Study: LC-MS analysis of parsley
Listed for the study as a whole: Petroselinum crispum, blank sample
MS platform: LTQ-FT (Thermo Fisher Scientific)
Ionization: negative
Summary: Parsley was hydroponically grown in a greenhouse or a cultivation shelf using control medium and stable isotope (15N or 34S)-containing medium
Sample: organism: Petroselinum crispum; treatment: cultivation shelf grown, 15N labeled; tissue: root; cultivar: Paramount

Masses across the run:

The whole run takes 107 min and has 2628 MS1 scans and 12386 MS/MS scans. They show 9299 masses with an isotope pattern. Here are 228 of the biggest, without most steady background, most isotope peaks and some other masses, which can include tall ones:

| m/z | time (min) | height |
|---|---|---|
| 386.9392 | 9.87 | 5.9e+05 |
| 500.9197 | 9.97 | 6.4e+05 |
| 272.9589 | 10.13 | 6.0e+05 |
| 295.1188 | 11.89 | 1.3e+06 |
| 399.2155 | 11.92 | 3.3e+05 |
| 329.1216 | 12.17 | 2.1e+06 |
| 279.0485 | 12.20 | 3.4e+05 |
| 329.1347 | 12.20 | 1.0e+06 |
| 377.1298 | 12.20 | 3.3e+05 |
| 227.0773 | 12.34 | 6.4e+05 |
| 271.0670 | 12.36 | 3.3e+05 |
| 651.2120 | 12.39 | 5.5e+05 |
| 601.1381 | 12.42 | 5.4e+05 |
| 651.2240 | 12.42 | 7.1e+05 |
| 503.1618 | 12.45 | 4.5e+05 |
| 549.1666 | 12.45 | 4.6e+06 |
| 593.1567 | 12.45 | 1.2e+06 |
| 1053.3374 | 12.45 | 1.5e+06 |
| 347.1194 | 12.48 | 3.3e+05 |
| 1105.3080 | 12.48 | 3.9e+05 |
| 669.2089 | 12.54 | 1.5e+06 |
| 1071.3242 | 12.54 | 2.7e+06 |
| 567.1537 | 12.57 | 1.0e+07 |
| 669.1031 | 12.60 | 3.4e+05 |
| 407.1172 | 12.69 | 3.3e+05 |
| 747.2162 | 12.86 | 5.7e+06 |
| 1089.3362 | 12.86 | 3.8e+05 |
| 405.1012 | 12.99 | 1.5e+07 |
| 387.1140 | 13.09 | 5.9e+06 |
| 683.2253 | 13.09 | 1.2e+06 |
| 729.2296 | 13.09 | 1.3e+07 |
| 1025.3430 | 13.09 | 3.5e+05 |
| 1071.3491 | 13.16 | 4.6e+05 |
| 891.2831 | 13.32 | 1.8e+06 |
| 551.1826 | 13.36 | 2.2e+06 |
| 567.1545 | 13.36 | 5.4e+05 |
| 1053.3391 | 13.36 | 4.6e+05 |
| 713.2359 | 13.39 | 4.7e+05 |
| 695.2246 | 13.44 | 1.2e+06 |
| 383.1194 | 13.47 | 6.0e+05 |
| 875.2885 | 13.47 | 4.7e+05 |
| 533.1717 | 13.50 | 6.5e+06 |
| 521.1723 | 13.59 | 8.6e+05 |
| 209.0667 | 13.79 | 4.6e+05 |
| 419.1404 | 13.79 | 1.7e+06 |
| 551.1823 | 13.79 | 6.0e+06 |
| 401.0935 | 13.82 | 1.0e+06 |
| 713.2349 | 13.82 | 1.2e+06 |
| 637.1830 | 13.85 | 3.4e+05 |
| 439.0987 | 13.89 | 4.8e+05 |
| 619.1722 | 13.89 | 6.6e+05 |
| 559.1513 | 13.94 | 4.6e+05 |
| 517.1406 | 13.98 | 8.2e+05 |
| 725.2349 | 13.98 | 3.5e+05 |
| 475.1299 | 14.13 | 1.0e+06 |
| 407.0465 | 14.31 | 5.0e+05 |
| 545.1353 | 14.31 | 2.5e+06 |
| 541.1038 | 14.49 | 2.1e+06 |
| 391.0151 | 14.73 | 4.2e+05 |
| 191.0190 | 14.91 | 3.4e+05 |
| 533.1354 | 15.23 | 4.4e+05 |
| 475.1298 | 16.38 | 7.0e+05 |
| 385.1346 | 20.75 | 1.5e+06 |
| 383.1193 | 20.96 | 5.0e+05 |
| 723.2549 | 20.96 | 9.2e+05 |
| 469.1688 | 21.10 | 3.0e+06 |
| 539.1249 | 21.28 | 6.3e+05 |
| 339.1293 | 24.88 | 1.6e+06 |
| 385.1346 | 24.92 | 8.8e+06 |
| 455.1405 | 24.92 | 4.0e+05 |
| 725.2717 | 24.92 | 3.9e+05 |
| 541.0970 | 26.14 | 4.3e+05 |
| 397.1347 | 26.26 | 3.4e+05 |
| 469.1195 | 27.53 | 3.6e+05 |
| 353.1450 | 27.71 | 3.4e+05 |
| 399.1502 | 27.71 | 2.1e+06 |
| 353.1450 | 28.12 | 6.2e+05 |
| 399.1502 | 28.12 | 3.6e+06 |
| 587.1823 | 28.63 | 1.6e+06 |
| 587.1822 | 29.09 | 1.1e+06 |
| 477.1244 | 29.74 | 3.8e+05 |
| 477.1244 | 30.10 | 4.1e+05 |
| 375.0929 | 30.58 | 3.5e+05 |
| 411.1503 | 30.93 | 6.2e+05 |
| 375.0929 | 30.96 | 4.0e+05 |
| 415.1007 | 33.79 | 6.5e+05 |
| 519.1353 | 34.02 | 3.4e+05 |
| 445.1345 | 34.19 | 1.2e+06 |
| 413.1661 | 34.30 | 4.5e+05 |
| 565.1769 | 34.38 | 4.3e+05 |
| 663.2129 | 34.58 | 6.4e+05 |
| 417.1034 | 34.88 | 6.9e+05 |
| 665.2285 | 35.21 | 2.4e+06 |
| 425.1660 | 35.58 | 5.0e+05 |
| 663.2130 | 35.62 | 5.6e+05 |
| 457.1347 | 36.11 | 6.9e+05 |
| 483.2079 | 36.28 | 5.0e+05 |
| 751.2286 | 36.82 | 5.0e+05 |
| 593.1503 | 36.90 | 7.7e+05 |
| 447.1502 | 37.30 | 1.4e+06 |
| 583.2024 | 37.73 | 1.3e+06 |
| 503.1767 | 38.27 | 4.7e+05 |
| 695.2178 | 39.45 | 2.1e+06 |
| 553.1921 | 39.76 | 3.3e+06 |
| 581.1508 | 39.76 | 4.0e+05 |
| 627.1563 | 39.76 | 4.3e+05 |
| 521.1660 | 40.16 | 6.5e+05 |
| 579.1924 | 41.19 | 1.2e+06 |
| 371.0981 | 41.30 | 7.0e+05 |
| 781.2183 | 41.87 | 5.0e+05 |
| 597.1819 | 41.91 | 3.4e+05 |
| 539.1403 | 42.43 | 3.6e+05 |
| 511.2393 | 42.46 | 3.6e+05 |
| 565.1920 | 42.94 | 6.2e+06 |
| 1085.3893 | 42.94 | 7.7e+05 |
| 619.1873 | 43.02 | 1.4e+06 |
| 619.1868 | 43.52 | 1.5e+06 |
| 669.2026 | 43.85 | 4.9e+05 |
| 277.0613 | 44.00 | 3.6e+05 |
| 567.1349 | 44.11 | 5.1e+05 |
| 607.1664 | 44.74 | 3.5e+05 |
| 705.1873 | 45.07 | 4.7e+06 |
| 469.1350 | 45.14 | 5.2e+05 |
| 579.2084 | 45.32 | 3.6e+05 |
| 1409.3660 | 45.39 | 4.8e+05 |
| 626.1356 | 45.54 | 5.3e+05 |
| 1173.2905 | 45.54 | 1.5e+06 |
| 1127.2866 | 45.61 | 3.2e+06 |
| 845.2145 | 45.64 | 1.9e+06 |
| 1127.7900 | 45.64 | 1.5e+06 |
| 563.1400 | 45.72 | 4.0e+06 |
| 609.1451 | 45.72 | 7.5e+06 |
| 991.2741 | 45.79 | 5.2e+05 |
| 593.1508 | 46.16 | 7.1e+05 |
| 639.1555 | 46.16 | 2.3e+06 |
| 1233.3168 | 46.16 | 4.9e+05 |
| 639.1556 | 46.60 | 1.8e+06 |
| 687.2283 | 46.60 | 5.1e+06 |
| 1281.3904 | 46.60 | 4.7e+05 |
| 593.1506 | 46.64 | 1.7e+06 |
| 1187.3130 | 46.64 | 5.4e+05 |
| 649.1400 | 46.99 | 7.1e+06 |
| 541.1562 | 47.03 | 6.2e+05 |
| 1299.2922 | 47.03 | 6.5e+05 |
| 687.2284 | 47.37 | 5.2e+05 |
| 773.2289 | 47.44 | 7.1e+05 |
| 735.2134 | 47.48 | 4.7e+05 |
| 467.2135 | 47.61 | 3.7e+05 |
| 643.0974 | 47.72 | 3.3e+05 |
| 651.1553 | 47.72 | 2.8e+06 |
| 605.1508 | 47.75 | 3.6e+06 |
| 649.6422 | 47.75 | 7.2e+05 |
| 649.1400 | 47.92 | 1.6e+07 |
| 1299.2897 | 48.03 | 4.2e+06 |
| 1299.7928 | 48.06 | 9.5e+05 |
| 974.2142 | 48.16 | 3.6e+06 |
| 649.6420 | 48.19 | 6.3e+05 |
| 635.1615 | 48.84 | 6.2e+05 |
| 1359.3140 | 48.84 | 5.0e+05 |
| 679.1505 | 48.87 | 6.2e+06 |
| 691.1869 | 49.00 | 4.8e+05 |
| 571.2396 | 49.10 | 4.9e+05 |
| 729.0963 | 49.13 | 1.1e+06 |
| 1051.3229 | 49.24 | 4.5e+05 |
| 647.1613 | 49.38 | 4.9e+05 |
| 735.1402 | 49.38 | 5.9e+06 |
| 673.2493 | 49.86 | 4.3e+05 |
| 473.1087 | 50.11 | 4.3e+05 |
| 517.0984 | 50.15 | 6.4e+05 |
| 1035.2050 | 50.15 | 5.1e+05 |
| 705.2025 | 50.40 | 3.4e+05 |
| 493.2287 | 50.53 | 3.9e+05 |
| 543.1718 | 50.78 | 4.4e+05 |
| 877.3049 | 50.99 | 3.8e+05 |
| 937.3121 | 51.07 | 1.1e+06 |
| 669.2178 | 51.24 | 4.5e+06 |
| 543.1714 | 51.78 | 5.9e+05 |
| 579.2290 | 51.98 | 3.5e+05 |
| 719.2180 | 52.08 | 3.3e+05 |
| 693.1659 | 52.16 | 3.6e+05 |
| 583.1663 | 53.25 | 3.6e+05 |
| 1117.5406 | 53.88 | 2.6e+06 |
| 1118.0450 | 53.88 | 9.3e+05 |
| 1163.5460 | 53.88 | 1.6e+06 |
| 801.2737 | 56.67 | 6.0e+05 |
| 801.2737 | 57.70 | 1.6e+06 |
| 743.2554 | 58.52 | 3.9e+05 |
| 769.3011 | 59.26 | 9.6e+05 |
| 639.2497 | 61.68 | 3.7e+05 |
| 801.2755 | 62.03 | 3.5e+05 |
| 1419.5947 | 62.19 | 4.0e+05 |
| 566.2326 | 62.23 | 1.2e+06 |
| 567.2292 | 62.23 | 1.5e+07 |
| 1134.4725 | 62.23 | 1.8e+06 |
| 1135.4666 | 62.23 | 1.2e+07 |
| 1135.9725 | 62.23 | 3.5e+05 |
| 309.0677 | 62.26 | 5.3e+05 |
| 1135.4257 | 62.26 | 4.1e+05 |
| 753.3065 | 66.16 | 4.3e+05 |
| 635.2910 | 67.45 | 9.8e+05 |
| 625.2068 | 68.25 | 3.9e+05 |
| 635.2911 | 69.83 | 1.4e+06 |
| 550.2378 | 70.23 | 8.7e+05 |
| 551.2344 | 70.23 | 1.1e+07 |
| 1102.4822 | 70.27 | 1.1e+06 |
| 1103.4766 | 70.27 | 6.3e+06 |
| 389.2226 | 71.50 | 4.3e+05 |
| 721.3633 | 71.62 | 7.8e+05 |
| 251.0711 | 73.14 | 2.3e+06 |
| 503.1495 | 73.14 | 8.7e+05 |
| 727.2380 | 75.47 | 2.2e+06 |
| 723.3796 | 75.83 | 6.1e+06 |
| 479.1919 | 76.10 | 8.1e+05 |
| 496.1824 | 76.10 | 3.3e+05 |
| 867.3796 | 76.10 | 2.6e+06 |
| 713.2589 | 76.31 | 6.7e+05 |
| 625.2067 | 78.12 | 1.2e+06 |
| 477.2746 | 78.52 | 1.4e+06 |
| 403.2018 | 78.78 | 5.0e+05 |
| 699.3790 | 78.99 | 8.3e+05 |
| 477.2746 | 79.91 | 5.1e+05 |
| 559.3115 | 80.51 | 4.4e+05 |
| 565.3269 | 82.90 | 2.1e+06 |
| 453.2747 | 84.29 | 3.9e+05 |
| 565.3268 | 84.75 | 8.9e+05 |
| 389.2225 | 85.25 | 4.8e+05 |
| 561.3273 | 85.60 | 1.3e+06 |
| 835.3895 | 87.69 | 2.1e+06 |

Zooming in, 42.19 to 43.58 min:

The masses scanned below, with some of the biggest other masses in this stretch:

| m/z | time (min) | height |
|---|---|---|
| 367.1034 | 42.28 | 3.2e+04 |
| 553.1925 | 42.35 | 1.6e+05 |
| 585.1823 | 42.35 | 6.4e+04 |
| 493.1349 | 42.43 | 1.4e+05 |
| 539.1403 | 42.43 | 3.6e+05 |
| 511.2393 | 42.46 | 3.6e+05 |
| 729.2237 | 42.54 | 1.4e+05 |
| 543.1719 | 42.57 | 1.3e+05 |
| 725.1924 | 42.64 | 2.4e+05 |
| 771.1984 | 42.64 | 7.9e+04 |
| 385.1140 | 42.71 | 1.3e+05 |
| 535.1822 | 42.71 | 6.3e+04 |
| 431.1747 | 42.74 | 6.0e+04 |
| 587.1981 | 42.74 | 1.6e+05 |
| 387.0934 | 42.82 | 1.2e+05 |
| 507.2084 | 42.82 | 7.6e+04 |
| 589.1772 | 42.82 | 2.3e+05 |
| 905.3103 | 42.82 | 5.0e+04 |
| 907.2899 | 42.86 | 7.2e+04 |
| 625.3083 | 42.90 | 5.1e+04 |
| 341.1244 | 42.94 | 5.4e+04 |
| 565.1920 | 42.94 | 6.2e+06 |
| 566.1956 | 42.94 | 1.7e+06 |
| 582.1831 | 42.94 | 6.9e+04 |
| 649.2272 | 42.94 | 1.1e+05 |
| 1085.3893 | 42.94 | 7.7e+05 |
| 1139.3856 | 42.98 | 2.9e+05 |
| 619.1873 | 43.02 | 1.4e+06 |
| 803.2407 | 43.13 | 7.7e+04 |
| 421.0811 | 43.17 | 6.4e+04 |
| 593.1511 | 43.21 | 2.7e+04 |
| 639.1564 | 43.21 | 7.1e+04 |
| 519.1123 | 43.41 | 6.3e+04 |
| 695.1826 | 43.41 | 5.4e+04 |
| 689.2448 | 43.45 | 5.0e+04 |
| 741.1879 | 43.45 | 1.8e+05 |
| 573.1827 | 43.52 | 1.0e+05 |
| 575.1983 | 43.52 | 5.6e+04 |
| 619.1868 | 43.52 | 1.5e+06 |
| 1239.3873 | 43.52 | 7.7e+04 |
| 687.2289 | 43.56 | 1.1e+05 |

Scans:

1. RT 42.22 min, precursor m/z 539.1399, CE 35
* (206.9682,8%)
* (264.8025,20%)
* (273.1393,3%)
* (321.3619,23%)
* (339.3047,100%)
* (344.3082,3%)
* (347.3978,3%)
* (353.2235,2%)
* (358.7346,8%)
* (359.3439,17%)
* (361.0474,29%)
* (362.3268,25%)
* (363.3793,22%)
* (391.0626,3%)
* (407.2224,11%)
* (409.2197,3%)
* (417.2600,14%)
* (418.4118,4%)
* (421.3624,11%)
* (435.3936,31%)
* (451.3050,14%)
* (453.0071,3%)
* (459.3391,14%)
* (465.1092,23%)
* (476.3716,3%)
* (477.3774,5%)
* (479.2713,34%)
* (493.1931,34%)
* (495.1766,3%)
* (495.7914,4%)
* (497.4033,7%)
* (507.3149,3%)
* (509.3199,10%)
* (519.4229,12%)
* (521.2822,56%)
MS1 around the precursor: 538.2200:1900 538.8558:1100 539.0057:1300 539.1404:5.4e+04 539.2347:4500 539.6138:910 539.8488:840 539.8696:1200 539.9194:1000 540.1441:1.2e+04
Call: Ion formula probably C24H27O14-. Another ion of the same compound would help confirm this. Some main peaks are unassigned, so the spectrum may be mixed.

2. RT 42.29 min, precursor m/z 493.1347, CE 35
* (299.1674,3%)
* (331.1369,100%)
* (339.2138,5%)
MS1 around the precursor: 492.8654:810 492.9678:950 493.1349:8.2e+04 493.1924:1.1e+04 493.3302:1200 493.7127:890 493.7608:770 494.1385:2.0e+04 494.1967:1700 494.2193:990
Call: Ion formula probably C23H25O12-. This scan alone may not settle the call.

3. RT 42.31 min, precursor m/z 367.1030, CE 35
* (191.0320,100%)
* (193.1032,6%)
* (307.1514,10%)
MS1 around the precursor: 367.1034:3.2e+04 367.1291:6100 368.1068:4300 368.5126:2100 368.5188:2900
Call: Ion formula probably C17H19O9-. Some main peaks are unassigned, so the spectrum may be mixed.

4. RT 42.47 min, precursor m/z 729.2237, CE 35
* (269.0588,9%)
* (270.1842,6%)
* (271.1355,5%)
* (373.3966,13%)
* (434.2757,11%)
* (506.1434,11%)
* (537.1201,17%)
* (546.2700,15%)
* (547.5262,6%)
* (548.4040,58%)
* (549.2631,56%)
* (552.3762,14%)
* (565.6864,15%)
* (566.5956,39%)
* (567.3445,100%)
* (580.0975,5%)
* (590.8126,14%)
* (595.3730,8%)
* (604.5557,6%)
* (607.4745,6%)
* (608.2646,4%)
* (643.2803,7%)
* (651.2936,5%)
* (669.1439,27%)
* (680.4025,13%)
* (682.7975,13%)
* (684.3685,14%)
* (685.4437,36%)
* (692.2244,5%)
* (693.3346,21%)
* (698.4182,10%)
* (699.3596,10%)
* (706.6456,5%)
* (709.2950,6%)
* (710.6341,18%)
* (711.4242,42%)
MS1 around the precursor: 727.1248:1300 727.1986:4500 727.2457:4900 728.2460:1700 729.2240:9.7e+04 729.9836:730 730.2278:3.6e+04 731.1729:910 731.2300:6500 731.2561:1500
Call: Ion formula probably C32H41O19-. This scan alone may not settle the call. Some main peaks are unassigned, so the spectrum may be mixed.

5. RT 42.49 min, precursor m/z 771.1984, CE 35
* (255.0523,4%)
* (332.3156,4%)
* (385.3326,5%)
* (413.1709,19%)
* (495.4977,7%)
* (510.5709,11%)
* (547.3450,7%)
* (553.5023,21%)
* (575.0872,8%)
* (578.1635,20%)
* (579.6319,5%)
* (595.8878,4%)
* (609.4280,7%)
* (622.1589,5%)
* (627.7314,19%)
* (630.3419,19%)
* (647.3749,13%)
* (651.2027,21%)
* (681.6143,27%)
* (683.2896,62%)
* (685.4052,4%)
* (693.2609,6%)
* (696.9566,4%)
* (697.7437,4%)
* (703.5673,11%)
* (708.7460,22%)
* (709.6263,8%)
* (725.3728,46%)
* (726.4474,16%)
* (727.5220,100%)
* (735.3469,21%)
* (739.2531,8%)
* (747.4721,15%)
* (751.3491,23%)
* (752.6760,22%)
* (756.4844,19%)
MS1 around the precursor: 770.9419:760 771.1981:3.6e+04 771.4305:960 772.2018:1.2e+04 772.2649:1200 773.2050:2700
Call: Ion formula probably C33H39O21-. Some main peaks are unassigned, so the spectrum may be mixed.

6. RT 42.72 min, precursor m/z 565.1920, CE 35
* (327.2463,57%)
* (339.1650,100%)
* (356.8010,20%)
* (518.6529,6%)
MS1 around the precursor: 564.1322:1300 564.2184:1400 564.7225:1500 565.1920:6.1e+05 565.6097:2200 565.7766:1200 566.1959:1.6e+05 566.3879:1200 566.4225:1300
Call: Ion formula probably C27H33O13-.

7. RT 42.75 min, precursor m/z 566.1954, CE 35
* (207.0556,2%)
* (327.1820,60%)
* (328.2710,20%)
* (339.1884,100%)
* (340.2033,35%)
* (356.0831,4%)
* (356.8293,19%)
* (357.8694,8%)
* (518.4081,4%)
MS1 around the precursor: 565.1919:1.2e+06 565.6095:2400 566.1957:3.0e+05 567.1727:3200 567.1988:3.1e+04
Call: Ion formula probably C27H33O13-. The selected precursor is its M+1 isotope peak.

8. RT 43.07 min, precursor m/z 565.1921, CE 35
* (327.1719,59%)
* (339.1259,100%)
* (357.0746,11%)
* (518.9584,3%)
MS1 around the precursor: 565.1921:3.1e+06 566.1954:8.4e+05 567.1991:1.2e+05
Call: Ion formula probably C27H33O13-. This scan alone may not settle the call.

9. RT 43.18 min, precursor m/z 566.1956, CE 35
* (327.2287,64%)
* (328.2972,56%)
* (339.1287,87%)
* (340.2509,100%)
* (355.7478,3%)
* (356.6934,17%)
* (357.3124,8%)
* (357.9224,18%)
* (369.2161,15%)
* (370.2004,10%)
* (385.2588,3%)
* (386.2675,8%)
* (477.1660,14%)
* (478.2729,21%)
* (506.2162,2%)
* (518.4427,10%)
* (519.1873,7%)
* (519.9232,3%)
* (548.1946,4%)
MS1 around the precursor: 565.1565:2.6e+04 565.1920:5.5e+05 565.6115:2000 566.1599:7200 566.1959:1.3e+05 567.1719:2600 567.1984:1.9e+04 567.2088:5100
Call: Ion formula probably C27H33O13-. The selected precursor is its M+1 isotope peak.

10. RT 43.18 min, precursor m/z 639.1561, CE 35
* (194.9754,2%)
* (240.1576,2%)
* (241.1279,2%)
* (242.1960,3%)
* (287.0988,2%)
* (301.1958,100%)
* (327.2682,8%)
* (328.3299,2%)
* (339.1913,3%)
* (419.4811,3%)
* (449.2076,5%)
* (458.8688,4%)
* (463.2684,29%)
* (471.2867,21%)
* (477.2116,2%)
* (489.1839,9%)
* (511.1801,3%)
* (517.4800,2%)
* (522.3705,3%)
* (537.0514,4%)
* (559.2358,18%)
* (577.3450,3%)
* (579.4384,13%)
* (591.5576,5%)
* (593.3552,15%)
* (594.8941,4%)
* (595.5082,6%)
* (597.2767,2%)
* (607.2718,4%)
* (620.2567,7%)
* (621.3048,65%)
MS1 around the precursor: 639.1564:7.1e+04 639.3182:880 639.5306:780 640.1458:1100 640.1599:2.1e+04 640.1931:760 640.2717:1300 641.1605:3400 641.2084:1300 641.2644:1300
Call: Ion formula probably C28H31O17-. Some main peaks are unassigned, so the spectrum may be mixed.

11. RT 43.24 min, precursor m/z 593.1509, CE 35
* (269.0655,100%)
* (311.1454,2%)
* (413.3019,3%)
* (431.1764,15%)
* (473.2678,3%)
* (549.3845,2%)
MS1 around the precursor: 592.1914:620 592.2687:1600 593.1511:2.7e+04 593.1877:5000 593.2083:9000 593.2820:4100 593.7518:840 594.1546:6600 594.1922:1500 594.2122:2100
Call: The ion is C27H29O15-. Confidence 0.99.
Chance of each structure for C27H30O15 [M-H]-:
- kaempferol-3-O-rutinoside, CC1OC(OCC2OC(Oc3c(-c4ccc(O)cc4)oc4cc(O)cc(O)c4c3=O)C(O)C(O)C2O)C(O)C(O)C1O: 0.14
- Saponarin, O=c1cc(-c2ccc(O)cc2)oc2cc(OC3OC(CO)C(O)C(O)C3O)c(C3OC(CO)C(O)C(O)C3O)c(O)c12: 0.03
- none of these: 0.83
Assigned peaks:
- m/z 269.0655 C12H13O7-

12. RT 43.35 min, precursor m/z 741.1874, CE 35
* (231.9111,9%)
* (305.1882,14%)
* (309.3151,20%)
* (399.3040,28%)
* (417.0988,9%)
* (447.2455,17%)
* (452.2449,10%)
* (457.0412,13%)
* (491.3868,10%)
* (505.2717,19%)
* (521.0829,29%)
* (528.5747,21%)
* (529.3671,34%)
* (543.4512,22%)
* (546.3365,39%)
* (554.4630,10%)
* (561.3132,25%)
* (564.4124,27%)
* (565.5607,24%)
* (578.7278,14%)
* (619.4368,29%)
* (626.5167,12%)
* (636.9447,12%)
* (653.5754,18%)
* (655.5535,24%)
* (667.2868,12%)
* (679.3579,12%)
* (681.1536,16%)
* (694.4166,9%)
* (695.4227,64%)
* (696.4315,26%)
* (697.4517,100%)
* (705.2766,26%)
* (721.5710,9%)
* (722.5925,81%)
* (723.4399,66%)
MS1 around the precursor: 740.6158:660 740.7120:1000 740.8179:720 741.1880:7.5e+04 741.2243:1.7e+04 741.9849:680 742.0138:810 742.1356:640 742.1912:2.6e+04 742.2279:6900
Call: Ion formula probably C32H37O20-. Some main peaks are unassigned, so the spectrum may be mixed.

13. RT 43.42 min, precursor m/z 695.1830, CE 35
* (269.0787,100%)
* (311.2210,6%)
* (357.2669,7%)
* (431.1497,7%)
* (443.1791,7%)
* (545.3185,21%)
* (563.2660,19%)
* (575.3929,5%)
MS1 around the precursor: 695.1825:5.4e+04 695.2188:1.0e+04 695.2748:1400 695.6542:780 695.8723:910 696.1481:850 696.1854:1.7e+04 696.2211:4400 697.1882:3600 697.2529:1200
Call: Ion formula probably C31H35O18-. Another ion of the same compound would help confirm this. Some main peaks are unassigned, so the spectrum may be mixed.

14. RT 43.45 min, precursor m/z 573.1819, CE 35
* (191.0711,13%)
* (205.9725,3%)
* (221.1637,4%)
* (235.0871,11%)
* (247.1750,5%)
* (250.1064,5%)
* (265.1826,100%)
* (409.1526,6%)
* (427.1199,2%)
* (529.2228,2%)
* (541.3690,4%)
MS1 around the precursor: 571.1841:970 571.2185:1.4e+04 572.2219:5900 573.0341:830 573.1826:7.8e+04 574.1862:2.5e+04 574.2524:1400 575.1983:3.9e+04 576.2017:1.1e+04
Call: Ion formula probably C25H33O15-. This scan alone may not settle the call.

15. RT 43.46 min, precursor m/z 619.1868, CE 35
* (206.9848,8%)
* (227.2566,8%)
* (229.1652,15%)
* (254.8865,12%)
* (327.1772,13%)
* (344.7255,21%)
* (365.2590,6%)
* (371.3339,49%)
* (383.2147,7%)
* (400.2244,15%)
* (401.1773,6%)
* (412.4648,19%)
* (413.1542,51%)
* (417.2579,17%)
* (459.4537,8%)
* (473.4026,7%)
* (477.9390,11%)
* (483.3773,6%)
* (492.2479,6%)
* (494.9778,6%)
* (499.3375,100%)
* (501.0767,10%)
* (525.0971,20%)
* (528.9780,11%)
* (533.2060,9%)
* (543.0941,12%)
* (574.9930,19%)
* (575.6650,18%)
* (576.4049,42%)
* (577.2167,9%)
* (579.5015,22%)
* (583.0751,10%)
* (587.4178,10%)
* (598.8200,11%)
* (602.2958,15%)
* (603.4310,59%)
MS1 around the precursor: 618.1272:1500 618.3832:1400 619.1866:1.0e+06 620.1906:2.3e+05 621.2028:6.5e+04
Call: Ion formula probably C26H35O17-. Another ion of the same compound would help confirm this. Some main peaks are unassigned, so the spectrum may be mixed.

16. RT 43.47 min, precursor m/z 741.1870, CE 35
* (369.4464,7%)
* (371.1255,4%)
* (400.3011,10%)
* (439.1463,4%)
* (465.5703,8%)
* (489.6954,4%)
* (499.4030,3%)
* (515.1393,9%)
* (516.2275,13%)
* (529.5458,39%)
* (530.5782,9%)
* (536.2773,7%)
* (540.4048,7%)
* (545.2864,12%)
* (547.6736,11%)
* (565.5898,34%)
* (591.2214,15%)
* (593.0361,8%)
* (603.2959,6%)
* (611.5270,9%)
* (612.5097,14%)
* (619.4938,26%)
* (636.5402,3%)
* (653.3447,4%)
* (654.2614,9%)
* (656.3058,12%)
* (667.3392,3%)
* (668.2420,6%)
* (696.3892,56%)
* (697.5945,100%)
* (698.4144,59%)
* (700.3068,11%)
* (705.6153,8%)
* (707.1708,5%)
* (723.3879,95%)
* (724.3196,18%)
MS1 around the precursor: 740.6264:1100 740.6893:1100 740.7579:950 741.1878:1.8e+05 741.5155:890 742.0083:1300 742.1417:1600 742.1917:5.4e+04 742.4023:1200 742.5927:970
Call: Ion formula probably C32H37O20-. Some main peaks are unassigned, so the spectrum may be mixed.

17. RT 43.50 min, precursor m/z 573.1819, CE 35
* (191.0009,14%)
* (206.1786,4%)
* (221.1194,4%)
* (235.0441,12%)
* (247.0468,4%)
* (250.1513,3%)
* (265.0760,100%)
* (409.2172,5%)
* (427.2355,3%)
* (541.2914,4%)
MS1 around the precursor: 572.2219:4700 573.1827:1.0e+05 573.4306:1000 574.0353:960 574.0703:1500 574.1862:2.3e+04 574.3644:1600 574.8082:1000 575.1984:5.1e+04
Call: Ion formula probably C25H33O15-. This scan alone may not settle the call. Some main peaks are unassigned, so the spectrum may be mixed.

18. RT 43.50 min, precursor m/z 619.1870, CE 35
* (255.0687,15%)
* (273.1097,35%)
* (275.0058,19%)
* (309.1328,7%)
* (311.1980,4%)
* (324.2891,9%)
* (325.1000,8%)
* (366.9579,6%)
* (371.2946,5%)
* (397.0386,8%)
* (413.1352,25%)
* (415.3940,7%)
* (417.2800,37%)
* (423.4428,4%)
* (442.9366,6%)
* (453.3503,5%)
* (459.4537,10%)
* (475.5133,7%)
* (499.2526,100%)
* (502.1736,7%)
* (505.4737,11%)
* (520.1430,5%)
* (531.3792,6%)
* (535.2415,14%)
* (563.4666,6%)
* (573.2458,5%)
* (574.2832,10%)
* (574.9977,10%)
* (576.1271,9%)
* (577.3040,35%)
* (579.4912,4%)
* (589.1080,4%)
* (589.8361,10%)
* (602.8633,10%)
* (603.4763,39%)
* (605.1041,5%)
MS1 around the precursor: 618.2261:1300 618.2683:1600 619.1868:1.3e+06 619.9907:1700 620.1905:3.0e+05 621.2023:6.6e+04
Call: Ion formula probably C26H35O17-. Another ion of the same compound would help confirm this. Some main peaks are unassigned, so the spectrum may be mixed.

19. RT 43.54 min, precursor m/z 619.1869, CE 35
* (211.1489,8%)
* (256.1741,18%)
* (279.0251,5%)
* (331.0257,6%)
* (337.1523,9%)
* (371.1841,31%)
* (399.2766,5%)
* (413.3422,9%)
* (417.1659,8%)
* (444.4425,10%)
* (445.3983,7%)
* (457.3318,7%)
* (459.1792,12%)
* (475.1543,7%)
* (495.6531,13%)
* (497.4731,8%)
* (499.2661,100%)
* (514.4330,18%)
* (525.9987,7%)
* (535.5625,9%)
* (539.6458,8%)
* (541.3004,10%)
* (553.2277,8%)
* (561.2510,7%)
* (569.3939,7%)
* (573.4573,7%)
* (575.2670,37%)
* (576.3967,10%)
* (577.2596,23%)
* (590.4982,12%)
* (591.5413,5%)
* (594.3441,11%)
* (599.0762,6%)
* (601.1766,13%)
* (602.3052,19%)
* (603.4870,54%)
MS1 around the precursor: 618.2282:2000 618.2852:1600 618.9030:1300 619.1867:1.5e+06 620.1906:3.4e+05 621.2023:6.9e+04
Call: Ion formula probably C26H35O17-. Some main peaks are unassigned, so the spectrum may be mixed.

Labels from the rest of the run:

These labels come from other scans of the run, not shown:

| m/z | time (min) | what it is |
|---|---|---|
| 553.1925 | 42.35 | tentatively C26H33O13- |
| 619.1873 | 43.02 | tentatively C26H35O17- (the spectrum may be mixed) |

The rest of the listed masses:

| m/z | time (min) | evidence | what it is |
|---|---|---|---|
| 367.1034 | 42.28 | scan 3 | tentatively C17H19O9- (the spectrum may be mixed) |
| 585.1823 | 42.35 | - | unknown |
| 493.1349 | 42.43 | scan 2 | tentatively C23H25O12- |
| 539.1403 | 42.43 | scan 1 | tentatively C24H27O14- (the spectrum may be mixed) |
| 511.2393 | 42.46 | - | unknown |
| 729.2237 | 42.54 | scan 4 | tentatively C32H41O19- (the spectrum may be mixed) |
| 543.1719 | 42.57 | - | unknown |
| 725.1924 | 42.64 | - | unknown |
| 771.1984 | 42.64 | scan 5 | tentatively C33H39O21- (the spectrum may be mixed) |
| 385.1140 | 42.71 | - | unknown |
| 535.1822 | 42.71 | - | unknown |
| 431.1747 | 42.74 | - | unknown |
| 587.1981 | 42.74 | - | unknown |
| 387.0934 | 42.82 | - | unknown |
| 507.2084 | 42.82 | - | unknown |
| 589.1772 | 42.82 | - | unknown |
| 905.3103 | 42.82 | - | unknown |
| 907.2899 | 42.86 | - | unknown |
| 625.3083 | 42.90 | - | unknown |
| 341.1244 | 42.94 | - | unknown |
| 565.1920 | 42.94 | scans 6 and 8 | tentatively C27H33O13- |
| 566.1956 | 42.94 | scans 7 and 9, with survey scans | probably an isotope peak of 565.1920 |
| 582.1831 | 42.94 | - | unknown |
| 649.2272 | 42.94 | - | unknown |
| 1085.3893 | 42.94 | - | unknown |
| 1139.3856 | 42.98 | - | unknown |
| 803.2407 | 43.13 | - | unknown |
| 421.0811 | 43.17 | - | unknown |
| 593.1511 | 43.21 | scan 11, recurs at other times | C27H29O15- (perhaps background, or a peak's tail) |
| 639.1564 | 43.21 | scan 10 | tentatively C28H31O17- (the spectrum may be mixed) |
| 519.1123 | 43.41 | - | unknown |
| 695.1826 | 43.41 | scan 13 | tentatively C31H35O18- (the spectrum may be mixed) |
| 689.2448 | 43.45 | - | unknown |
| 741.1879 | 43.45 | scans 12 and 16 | tentatively C32H37O20- (the spectrum may be mixed) |
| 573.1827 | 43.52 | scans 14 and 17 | tentatively C25H33O15- |
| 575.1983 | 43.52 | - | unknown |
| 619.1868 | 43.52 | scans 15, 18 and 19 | tentatively C26H35O17- (the spectrum may be mixed) |
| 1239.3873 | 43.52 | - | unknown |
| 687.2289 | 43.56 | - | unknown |